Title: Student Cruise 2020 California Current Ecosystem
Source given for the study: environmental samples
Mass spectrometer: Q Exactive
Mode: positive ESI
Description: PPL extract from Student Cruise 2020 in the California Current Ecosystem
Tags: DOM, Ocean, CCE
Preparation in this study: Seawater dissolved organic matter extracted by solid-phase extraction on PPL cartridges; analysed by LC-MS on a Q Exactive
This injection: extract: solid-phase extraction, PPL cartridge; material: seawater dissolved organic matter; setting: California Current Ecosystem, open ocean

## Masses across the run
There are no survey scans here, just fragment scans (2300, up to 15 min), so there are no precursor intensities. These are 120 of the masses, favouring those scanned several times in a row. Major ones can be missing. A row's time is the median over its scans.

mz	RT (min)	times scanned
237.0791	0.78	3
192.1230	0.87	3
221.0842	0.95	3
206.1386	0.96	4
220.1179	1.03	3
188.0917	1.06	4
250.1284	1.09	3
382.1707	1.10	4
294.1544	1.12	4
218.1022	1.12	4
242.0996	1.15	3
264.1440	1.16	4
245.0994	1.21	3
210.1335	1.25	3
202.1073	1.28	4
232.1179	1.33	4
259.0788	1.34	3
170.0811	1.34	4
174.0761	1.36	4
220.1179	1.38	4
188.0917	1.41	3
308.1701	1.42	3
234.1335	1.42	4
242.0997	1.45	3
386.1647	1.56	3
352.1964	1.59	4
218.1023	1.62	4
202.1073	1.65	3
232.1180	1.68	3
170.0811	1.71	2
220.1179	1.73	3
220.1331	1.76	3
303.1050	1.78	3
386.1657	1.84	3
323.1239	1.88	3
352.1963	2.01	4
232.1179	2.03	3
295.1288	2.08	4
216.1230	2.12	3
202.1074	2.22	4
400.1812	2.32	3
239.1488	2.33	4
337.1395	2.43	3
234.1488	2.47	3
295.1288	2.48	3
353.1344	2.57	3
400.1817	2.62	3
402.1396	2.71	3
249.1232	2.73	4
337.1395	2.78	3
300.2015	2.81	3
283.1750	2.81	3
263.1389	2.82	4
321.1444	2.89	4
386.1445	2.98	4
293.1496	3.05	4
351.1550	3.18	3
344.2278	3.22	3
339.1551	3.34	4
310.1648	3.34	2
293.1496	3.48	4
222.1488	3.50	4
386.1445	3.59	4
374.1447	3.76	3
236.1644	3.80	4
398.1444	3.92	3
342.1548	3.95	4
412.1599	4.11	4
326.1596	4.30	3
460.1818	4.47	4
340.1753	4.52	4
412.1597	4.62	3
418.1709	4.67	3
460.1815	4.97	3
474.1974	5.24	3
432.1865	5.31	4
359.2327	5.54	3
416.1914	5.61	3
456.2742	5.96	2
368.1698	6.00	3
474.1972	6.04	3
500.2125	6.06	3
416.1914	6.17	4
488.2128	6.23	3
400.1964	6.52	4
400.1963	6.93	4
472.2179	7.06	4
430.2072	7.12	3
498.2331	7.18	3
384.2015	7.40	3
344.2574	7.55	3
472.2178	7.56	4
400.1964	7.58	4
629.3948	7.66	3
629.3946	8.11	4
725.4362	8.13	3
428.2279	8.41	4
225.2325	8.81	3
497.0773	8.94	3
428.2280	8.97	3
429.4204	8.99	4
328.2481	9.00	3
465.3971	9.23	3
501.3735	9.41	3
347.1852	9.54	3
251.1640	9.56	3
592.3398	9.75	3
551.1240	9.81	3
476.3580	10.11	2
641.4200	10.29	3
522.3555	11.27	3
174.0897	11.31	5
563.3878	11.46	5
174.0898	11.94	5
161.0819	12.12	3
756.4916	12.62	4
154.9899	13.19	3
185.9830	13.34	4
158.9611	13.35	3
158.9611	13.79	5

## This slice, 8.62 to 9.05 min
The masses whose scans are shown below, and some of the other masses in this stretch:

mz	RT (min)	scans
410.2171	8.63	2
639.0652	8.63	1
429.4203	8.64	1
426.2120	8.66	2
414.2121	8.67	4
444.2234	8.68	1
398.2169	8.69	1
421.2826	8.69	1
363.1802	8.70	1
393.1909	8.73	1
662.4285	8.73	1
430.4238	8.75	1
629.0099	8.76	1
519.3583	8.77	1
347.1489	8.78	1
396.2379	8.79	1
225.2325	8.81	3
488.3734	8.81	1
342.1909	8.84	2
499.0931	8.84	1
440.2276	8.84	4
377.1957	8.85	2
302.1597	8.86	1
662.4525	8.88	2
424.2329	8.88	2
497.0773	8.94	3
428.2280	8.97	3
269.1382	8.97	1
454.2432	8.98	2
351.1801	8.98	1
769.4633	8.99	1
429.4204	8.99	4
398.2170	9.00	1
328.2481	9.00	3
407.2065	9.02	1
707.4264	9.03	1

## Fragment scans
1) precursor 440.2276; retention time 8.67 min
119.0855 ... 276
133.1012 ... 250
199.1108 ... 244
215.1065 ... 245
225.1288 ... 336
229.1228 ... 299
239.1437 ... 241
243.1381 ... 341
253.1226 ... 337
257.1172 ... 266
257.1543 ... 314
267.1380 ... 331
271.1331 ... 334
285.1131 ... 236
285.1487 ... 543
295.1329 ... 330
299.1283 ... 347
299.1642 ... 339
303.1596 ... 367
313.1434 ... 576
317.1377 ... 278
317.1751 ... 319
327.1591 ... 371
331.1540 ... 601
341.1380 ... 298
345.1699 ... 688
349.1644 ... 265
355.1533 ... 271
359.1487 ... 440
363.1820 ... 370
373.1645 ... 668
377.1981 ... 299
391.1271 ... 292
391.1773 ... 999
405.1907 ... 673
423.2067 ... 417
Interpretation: C22H34NO8+; most likely C22H30O8 as [M+NH4]+. No structure assigned.
Fragment ions:
119.0855 C9H11+
133.1012 C10H13+
215.1065 C14H15O2+
225.1288 C16H17O+
229.1228 C15H17O2+
239.1437 C17H19O+
243.1381 C16H19O2+
257.1543 C17H21O2+
295.1329 C19H19O3+
299.1642 C19H23O3+
303.1596 C18H23O4+
313.1434 C19H21O4+
317.1751 C19H25O4+
327.1591 C20H23O4+
331.1540 C19H23O5+
345.1699 C20H25O5+
349.1644 C19H25O6+ (loss of C3H9NO2)
359.1487 C20H23O6+
363.1820 C20H27O6+ (loss of C2H7NO2)
373.1645 C21H25O6+
377.1981 C21H29O6+ (loss of CH5NO2)
391.1773 C21H27O7+
405.1907 C22H29O7+ (loss of H2O + NH3)

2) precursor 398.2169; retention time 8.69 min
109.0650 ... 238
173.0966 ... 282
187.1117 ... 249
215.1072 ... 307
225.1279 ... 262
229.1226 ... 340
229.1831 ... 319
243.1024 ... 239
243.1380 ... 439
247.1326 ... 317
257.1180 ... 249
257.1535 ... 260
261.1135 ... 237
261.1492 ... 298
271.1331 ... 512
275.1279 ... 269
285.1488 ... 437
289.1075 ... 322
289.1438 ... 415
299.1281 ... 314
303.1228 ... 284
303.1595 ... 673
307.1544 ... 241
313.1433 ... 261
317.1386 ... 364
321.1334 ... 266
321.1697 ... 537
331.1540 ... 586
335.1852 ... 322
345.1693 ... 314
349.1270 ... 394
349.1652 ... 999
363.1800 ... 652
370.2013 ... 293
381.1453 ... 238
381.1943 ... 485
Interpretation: The ion is C20H32NO7+.
Fragment ions:
109.0650 C7H9O+
173.0966 C12H13O+
187.1117 C13H15O+
215.1072 C14H15O2+
229.1831 C16H23N+•
247.1326 C15H19O3+
257.1535 C17H21O2+
261.1492 C16H21O3+
271.1331 C17H19O3+
285.1488 C18H21O3+
289.1438 C17H21O4+
299.1281 C18H19O4+
303.1228 C17H19O5+
303.1595 C18H23O4+
307.1544 C17H23O5+ (loss of C3H9NO2)
313.1433 C19H21O4+
317.1386 C18H21O5+
321.1334 C17H21O6+
321.1697 C18H25O5+ (loss of C2H7NO2)
331.1540 C19H23O5+
335.1852 C19H27O5+ (loss of CH5NO2)
349.1652 C19H25O6+
363.1800 C20H27O6+ (loss of H2O + NH3)

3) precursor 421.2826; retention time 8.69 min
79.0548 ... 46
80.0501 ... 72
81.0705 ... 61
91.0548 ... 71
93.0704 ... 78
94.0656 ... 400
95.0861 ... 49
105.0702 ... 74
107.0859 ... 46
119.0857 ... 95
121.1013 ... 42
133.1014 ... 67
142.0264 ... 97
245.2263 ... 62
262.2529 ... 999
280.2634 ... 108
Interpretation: C20H42N2O5P+; most likely C20H41N2O5P as [M+H]+. No structure assigned. Class: Organic phosphoric acids and derivatives.
Chance of each structure for C20H41N2O5P [M+H]+:
CCCCCCCCCC=CCCC=CC(O)C(N)COP(=O)(O)OCCN (in silico) (16%)
none of these (84%)
Fragment ions:
79.0548 C6H7+
80.0501 C5H6N+
81.0705 C6H9+
91.0548 C7H7+
93.0704 C7H9+
94.0656 C6H8N+
95.0861 C7H11+
105.0702 C8H9+
107.0859 C8H11+
119.0857 C9H11+
121.1013 C9H13+
133.1014 C10H13+
142.0264 C2H9NO4P+
245.2263 C18H29+
262.2529 C18H32N+
280.2634 C18H34NO+

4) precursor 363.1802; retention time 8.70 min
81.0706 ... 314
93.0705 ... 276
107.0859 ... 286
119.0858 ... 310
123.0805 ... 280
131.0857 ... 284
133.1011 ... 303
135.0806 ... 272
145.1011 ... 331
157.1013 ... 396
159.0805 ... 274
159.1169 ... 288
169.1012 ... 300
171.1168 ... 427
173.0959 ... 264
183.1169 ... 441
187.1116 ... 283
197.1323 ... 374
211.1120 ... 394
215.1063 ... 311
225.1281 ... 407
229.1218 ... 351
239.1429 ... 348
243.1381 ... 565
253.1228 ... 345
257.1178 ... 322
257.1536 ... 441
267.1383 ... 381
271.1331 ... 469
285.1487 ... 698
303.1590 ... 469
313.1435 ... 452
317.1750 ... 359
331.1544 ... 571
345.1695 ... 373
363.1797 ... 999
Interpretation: The ion is C20H27O6+.
Fragment ions:
81.0706 C6H9+
93.0705 C7H9+
107.0859 C8H11+
119.0858 C9H11+
123.0805 C8H11O+
131.0857 C10H11+
133.1011 C10H13+
135.0806 C9H11O+
145.1011 C11H13+
157.1013 C12H13+
159.0805 C11H11O+
159.1169 C12H15+
169.1012 C13H13+
171.1168 C13H15+
173.0959 C12H13O+
183.1169 C14H15+
187.1116 C13H15O+
197.1323 C15H17+
211.1120 C15H15O+
215.1063 C14H15O2+
225.1281 C16H17O+
239.1429 C17H19O+
243.1381 C16H19O2+
253.1228 C17H17O2+
257.1178 C16H17O3+
257.1536 C17H21O2+
267.1383 C18H19O2+
271.1331 C17H19O3+ (loss of C3H8O3)
285.1487 C18H21O3+ (loss of C2H6O3)
303.1590 C18H23O4+ (loss of C2H4O2)
313.1435 C19H21O4+
317.1750 C19H25O4+ (loss of CH2O2)
331.1544 C19H23O5+ (loss of CH4O)
345.1695 C20H25O5+ (loss of H2O)
363.1797 C20H27O6+ precursor

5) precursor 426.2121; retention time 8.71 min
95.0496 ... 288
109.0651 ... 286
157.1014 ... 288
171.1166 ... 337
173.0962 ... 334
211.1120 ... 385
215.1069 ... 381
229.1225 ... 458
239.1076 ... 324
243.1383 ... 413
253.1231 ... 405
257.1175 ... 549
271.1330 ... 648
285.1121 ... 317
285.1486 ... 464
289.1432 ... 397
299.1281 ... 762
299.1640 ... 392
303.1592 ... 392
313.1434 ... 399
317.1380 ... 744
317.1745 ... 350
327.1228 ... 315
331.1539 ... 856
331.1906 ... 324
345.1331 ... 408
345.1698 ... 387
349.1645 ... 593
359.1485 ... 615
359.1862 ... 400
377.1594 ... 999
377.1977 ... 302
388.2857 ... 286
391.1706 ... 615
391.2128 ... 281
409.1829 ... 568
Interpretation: C21H32NO8+; most likely C21H28O8 as [M+NH4]+. No structure assigned.
Fragment ions:
95.0496 C6H7O+
109.0651 C7H9O+
157.1014 C12H13+
171.1166 C13H15+
173.0962 C12H13O+
211.1120 C15H15O+
215.1069 C14H15O2+
229.1225 C15H17O2+
243.1383 C16H19O2+
285.1486 C18H21O3+
289.1432 C17H21O4+
299.1281 C18H19O4+
299.1640 C19H23O3+
303.1592 C18H23O4+
313.1434 C19H21O4+
317.1745 C19H25O4+
327.1228 C19H19O5+
331.1539 C19H23O5+
331.1906 C20H27O4+ (loss of CH5NO4)
345.1331 C19H21O6+
345.1698 C20H25O5+
349.1645 C19H25O6+ (loss of C2H7NO2)
377.1594 C20H25O7+

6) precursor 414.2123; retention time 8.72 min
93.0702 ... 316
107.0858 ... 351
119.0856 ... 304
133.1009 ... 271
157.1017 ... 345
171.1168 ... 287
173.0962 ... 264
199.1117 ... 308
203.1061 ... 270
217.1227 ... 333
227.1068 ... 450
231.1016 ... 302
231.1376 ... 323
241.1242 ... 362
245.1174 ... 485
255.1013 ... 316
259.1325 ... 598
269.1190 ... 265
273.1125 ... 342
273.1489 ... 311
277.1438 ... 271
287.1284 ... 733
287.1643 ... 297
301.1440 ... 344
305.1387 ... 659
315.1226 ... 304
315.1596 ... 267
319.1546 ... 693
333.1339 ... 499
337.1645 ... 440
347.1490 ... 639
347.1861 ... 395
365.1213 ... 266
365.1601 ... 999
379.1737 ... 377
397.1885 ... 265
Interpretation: C20H32NO8+; most likely C20H28O8 as [M+NH4]+. No structure assigned.
Fragment ions:
93.0702 C7H9+
107.0858 C8H11+
119.0856 C9H11+
133.1009 C10H13+
157.1017 C12H13+
171.1168 C13H15+
173.0962 C12H13O+
199.1117 C14H15O+
217.1227 C14H17O2+
227.1068 C15H15O2+
231.1376 C15H19O2+
273.1489 C17H21O3+
277.1438 C16H21O4+
287.1284 C17H19O4+
287.1643 C18H23O3+
301.1440 C18H21O4+
305.1387 C17H21O5+
315.1226 C18H19O5+
315.1596 C19H23O4+
319.1546 C18H23O5+
333.1339 C18H21O6+
337.1645 C18H25O6+ (loss of C2H7NO2)
347.1490 C19H23O6+
365.1601 C19H25O7+

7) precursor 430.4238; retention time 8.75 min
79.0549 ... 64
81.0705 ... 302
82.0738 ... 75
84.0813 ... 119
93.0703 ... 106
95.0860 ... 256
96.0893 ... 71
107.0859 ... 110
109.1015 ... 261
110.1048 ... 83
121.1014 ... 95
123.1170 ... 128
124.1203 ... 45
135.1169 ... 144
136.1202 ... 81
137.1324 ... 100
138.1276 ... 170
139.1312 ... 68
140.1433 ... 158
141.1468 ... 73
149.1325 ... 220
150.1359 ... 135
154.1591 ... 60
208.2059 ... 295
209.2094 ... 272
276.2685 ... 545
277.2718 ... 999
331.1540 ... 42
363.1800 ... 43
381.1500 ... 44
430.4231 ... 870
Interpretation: Small ions: 154.1591 C10H20N+, 149.1325 C11H17+, 140.1433 C9H18N+, 138.1276 C9H16N+, 137.1324 C10H17+, 135.1169 C10H15+, 123.1170 C9H15+, 121.1014 C9H13+, 109.1015 C8H13+, 107.0859 C8H11+, 95.0860 C7H11+, 93.0703 C7H9+, 84.0813 C5H10N+, 81.0705 C6H9+, 79.0549 C6H7+. No confident formula. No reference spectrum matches.

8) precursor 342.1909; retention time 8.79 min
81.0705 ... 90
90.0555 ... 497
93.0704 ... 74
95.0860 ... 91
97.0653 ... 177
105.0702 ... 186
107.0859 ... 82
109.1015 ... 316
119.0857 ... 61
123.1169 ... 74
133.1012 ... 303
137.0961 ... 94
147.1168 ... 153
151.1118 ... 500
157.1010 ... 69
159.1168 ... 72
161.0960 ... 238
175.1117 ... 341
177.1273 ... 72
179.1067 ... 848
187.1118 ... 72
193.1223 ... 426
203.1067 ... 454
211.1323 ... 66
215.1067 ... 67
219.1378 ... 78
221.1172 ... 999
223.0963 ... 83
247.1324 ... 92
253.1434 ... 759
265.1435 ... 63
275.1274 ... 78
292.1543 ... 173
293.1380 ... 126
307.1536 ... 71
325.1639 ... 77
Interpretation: The ion is C17H28NO6+.
Fragment ions:
81.0705 C6H9+
90.0555 C3H8NO2+
93.0704 C7H9+
95.0860 C7H11+
97.0653 C6H9O+
105.0702 C8H9+
107.0859 C8H11+
109.1015 C8H13+
119.0857 C9H11+
123.1169 C9H15+
133.1012 C10H13+
137.0961 C9H13O+
147.1168 C11H15+
151.1118 C10H15O+
157.1010 C12H13+
159.1168 C12H15+
161.0960 C11H13O+
175.1117 C12H15O+
177.1273 C12H17O+
179.1067 C11H15O2+
187.1118 C13H15O+
193.1223 C12H17O2+
215.1067 C14H15O2+
219.1378 C14H19O2+
221.1172 C13H17O3+
223.0963 C12H15O4+
253.1434 C14H21O4+ (loss of C3H7NO2)
265.1435 C15H21O4+ (loss of C2H7NO2)
292.1543 C16H22NO4+

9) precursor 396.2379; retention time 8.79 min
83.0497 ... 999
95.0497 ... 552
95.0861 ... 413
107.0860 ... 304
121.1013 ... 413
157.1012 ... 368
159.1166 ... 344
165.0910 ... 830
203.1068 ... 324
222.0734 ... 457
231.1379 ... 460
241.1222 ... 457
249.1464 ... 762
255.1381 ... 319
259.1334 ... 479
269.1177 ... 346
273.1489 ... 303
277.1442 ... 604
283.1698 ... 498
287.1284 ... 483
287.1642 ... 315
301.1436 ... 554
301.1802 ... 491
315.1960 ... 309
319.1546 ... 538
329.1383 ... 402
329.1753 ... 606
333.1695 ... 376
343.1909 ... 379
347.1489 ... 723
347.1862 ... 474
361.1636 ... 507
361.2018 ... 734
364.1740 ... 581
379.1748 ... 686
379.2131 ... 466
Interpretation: C21H34NO6+; most likely C21H30O6 as [M+NH4]+. No structure assigned.
Fragment ions:
83.0497 C5H7O+
95.0497 C6H7O+
95.0861 C7H11+
107.0860 C8H11+
121.1013 C9H13+
157.1012 C12H13+
159.1166 C12H15+
165.0910 C10H13O2+
203.1068 C13H15O2+
231.1379 C15H19O2+
277.1442 C16H21O4+
283.1698 C19H23O2+
287.1642 C18H23O3+
301.1436 C18H21O4+
301.1802 C19H25O3+
315.1960 C20H27O3+
319.1546 C18H23O5+
329.1753 C20H25O4+
333.1695 C19H25O5+
343.1909 C21H27O4+ (loss of 2 H2O + NH3)
347.1862 C20H27O5+
361.2018 C21H29O5+ (loss of H2O + NH3)
379.2131 C21H31O6+ (loss of NH3)

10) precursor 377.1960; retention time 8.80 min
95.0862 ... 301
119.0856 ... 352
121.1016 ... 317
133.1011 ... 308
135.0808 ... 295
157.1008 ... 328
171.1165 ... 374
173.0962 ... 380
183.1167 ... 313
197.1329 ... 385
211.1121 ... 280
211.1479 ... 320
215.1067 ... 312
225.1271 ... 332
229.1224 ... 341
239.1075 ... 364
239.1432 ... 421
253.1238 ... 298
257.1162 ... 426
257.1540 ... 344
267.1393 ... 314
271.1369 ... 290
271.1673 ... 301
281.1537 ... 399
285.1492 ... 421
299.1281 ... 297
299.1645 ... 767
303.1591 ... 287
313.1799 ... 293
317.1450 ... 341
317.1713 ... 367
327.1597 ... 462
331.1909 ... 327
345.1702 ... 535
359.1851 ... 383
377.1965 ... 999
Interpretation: C21H29O6+; most likely C21H28O6 as [M+H]+. No structure assigned.
Fragment ions:
95.0862 C7H11+
119.0856 C9H11+
121.1016 C9H13+
133.1011 C10H13+
135.0808 C9H11O+
157.1008 C12H13+
171.1165 C13H15+
173.0962 C12H13O+
183.1167 C14H15+
197.1329 C15H17+
211.1121 C15H15O+
211.1479 C16H19+
215.1067 C14H15O2+
225.1271 C16H17O+
229.1224 C15H17O2+
239.1432 C17H19O+
257.1540 C17H21O2+
267.1393 C18H19O2+
281.1537 C19H21O2+
285.1492 C18H21O3+ (loss of C3H8O3)
299.1281 C18H19O4+
299.1645 C19H23O3+ (loss of C2H6O3)
303.1591 C18H23O4+ (loss of C3H6O2)
313.1799 C20H25O3+ (loss of CH2O2 + H2O)
327.1597 C20H23O4+
331.1909 C20H27O4+ (loss of CH2O2)
345.1702 C20H25O5+ (loss of CH4O)
359.1851 C21H27O5+ (loss of H2O)
377.1965 C21H29O6+ precursor

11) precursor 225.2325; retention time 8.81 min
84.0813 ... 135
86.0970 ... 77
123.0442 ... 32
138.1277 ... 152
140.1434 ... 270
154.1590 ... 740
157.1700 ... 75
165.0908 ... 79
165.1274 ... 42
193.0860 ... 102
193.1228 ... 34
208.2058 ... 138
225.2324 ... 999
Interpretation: C14H29N2+; most likely C14H28N2 as [M+H]+. No structure assigned.
Fragment ions:
84.0813 C5H10N+
86.0970 C5H12N+
138.1277 C9H16N+ (loss of C5H13N)
140.1434 C9H18N+ (loss of C5H11N)
154.1590 C10H20N+ (loss of C4H9N)
157.1700 C9H21N2+ (loss of C5H8)
208.2058 C14H26N+ (loss of NH3)
225.2324 C14H29N2+ precursor

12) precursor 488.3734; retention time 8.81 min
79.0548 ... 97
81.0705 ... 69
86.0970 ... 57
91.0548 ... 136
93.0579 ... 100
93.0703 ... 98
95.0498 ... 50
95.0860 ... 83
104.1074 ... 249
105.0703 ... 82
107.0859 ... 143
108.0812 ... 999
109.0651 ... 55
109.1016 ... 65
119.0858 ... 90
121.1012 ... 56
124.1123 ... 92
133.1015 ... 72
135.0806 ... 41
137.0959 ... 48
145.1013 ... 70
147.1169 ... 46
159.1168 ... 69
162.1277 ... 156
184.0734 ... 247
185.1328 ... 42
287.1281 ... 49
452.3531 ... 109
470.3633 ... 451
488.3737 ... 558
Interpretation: The ion is C30H50NO4+.
Fragment ions:
79.0548 C6H7+
81.0705 C6H9+
86.0970 C5H12N+
91.0548 C7H7+
93.0703 C7H9+
95.0498 C6H7O+
95.0860 C7H11+
104.1074 C5H14NO+
105.0703 C8H9+
107.0859 C8H11+
108.0812 C7H10N+
109.0651 C7H9O+
109.1016 C8H13+
119.0858 C9H11+
121.1012 C9H13+
124.1123 C8H14N+
133.1015 C10H13+
135.0806 C9H11O+
137.0959 C9H13O+
145.1013 C11H13+
147.1169 C11H15+
159.1168 C12H15+
162.1277 C11H16N+
185.1328 C14H17+
452.3531 C30H46NO2+ (loss of 2 H2O)
470.3633 C30H48NO3+ (loss of H2O)
488.3737 C30H50NO4+ precursor

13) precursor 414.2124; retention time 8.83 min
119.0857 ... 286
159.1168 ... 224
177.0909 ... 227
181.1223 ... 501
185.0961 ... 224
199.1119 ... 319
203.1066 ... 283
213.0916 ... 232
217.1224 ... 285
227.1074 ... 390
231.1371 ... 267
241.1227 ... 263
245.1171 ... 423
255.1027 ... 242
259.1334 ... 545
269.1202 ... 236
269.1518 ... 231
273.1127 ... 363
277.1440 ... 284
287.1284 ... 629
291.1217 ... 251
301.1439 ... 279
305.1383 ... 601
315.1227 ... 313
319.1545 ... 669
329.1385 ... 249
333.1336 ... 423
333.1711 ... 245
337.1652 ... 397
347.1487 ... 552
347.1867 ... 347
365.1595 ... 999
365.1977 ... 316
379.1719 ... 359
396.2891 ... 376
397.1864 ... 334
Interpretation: C20H32NO8+; most likely C20H28O8 as [M+NH4]+. No structure assigned.
Fragment ions:
119.0857 C9H11+
159.1168 C12H15+
177.0909 C11H13O2+
181.1223 C11H17O2+
185.0961 C13H13O+
199.1119 C14H15O+
203.1066 C13H15O2+
213.0916 C14H13O2+
217.1224 C14H17O2+
227.1074 C15H15O2+
277.1440 C16H21O4+
287.1284 C17H19O4+
301.1439 C18H21O4+
305.1383 C17H21O5+
315.1227 C18H19O5+
319.1545 C18H23O5+
329.1385 C19H21O5+
333.1336 C18H21O6+
333.1711 C19H25O5+
337.1652 C18H25O6+ (loss of C2H7NO2)
347.1487 C19H23O6+
365.1595 C19H25O7+
397.1864 C20H29O8+ (loss of NH3)

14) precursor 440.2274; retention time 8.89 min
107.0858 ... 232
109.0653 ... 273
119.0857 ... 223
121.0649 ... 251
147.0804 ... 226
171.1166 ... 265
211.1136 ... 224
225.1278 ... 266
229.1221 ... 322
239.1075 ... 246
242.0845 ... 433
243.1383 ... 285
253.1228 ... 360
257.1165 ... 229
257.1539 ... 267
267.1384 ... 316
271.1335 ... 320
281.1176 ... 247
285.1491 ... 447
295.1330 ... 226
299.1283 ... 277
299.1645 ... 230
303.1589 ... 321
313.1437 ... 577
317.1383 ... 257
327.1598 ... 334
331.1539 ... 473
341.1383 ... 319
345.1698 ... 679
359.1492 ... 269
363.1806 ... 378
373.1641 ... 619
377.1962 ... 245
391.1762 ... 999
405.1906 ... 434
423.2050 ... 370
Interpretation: C22H34NO8+; most likely C22H30O8 as [M+NH4]+. No structure assigned.
Fragment ions:
107.0858 C8H11+
109.0653 C7H9O+
119.0857 C9H11+
121.0649 C8H9O+
147.0804 C10H11O+
171.1166 C13H15+
225.1278 C16H17O+
229.1221 C15H17O2+
239.1075 C16H15O2+
243.1383 C16H19O2+
257.1539 C17H21O2+
295.1330 C19H19O3+
299.1645 C19H23O3+
303.1589 C18H23O4+
313.1437 C19H21O4+
327.1598 C20H23O4+
331.1539 C19H23O5+
341.1383 C20H21O5+
345.1698 C20H25O5+
359.1492 C20H23O6+
363.1806 C20H27O6+ (loss of C2H7NO2)
377.1962 C21H29O6+ (loss of CH5NO2)
391.1762 C21H27O7+
405.1906 C22H29O7+ (loss of H2O + NH3)

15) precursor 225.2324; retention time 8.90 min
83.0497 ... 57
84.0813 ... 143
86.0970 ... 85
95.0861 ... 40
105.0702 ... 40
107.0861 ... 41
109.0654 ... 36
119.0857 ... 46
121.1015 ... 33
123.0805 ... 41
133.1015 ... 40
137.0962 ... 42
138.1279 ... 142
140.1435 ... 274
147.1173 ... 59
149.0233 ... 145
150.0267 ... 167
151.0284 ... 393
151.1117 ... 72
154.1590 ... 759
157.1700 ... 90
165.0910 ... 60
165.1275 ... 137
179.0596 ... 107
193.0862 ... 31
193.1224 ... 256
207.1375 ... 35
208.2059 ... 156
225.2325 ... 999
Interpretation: C14H29N2+; most likely C14H28N2 as [M+H]+. No structure assigned.
Fragment ions:
84.0813 C5H10N+
86.0970 C5H12N+
95.0861 C7H11+
105.0702 C8H9+
107.0861 C8H11+
119.0857 C9H11+
121.1015 C9H13+
138.1279 C9H16N+ (loss of C5H13N)
140.1435 C9H18N+ (loss of C5H11N)
154.1590 C10H20N+ (loss of C4H9N)
157.1700 C9H21N2+ (loss of C5H8)
208.2059 C14H26N+ (loss of NH3)
225.2325 C14H29N2+ precursor

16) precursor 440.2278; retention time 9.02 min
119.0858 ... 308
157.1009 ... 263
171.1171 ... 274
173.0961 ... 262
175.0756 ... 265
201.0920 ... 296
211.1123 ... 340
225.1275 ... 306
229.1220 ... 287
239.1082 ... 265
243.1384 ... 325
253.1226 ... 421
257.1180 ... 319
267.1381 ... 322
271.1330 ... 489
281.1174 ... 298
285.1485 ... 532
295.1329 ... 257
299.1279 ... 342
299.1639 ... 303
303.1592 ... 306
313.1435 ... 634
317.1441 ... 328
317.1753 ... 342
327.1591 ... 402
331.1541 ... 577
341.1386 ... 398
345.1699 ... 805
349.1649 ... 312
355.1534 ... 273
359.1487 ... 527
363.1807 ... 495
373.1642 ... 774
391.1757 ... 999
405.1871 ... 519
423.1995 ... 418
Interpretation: C22H34NO8+; most likely C22H30O8 as [M+NH4]+. No structure assigned.
Fragment ions:
119.0858 C9H11+
157.1009 C12H13+
171.1171 C13H15+
173.0961 C12H13O+
175.0756 C11H11O2+
201.0920 C13H13O2+
211.1123 C15H15O+
225.1275 C16H17O+
229.1220 C15H17O2+
239.1082 C16H15O2+
243.1384 C16H19O2+
295.1329 C19H19O3+
299.1639 C19H23O3+
303.1592 C18H23O4+
313.1435 C19H21O4+
317.1753 C19H25O4+
327.1591 C20H23O4+
331.1541 C19H23O5+
341.1386 C20H21O5+
345.1699 C20H25O5+
349.1649 C19H25O6+ (loss of C3H9NO2)
359.1487 C20H23O6+
363.1807 C20H27O6+ (loss of C2H7NO2)
391.1757 C21H27O7+

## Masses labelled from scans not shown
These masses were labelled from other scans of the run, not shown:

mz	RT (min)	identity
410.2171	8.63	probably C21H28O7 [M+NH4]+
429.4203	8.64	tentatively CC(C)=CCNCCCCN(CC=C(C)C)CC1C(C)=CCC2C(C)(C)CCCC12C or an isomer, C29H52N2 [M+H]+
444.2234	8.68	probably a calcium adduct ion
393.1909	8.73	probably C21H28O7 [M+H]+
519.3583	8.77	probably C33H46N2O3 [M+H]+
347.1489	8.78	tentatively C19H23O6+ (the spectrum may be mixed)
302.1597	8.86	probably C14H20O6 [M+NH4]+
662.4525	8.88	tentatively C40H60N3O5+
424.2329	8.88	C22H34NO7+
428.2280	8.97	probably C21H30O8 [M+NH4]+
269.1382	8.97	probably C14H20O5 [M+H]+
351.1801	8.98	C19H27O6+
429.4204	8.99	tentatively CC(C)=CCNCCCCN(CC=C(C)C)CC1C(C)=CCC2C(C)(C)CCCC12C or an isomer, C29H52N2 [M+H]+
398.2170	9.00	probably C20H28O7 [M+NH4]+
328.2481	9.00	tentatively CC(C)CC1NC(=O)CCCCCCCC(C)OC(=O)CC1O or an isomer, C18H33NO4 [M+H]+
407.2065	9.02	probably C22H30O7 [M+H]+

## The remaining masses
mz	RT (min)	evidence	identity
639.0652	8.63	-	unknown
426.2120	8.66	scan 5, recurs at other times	probably C21H28O8 [M+NH4]+ (perhaps background, or a peak's tail)
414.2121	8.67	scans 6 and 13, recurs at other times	probably C20H28O8 [M+NH4]+ (perhaps background, or a peak's tail)
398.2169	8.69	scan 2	C20H32NO7+
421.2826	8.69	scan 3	probably C20H41N2O5P [M+H]+
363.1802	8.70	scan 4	C20H27O6+
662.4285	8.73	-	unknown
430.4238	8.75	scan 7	unknown
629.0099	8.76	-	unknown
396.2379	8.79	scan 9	probably C21H30O6 [M+NH4]+
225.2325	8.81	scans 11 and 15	probably C14H28N2 [M+H]+
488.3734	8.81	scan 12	C30H50NO4+
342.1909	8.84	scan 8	C17H28NO6+
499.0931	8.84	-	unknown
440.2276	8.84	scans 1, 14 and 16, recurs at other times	probably C22H30O8 [M+NH4]+ (perhaps background, or a peak's tail)
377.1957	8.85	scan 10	probably C21H28O6 [M+H]+
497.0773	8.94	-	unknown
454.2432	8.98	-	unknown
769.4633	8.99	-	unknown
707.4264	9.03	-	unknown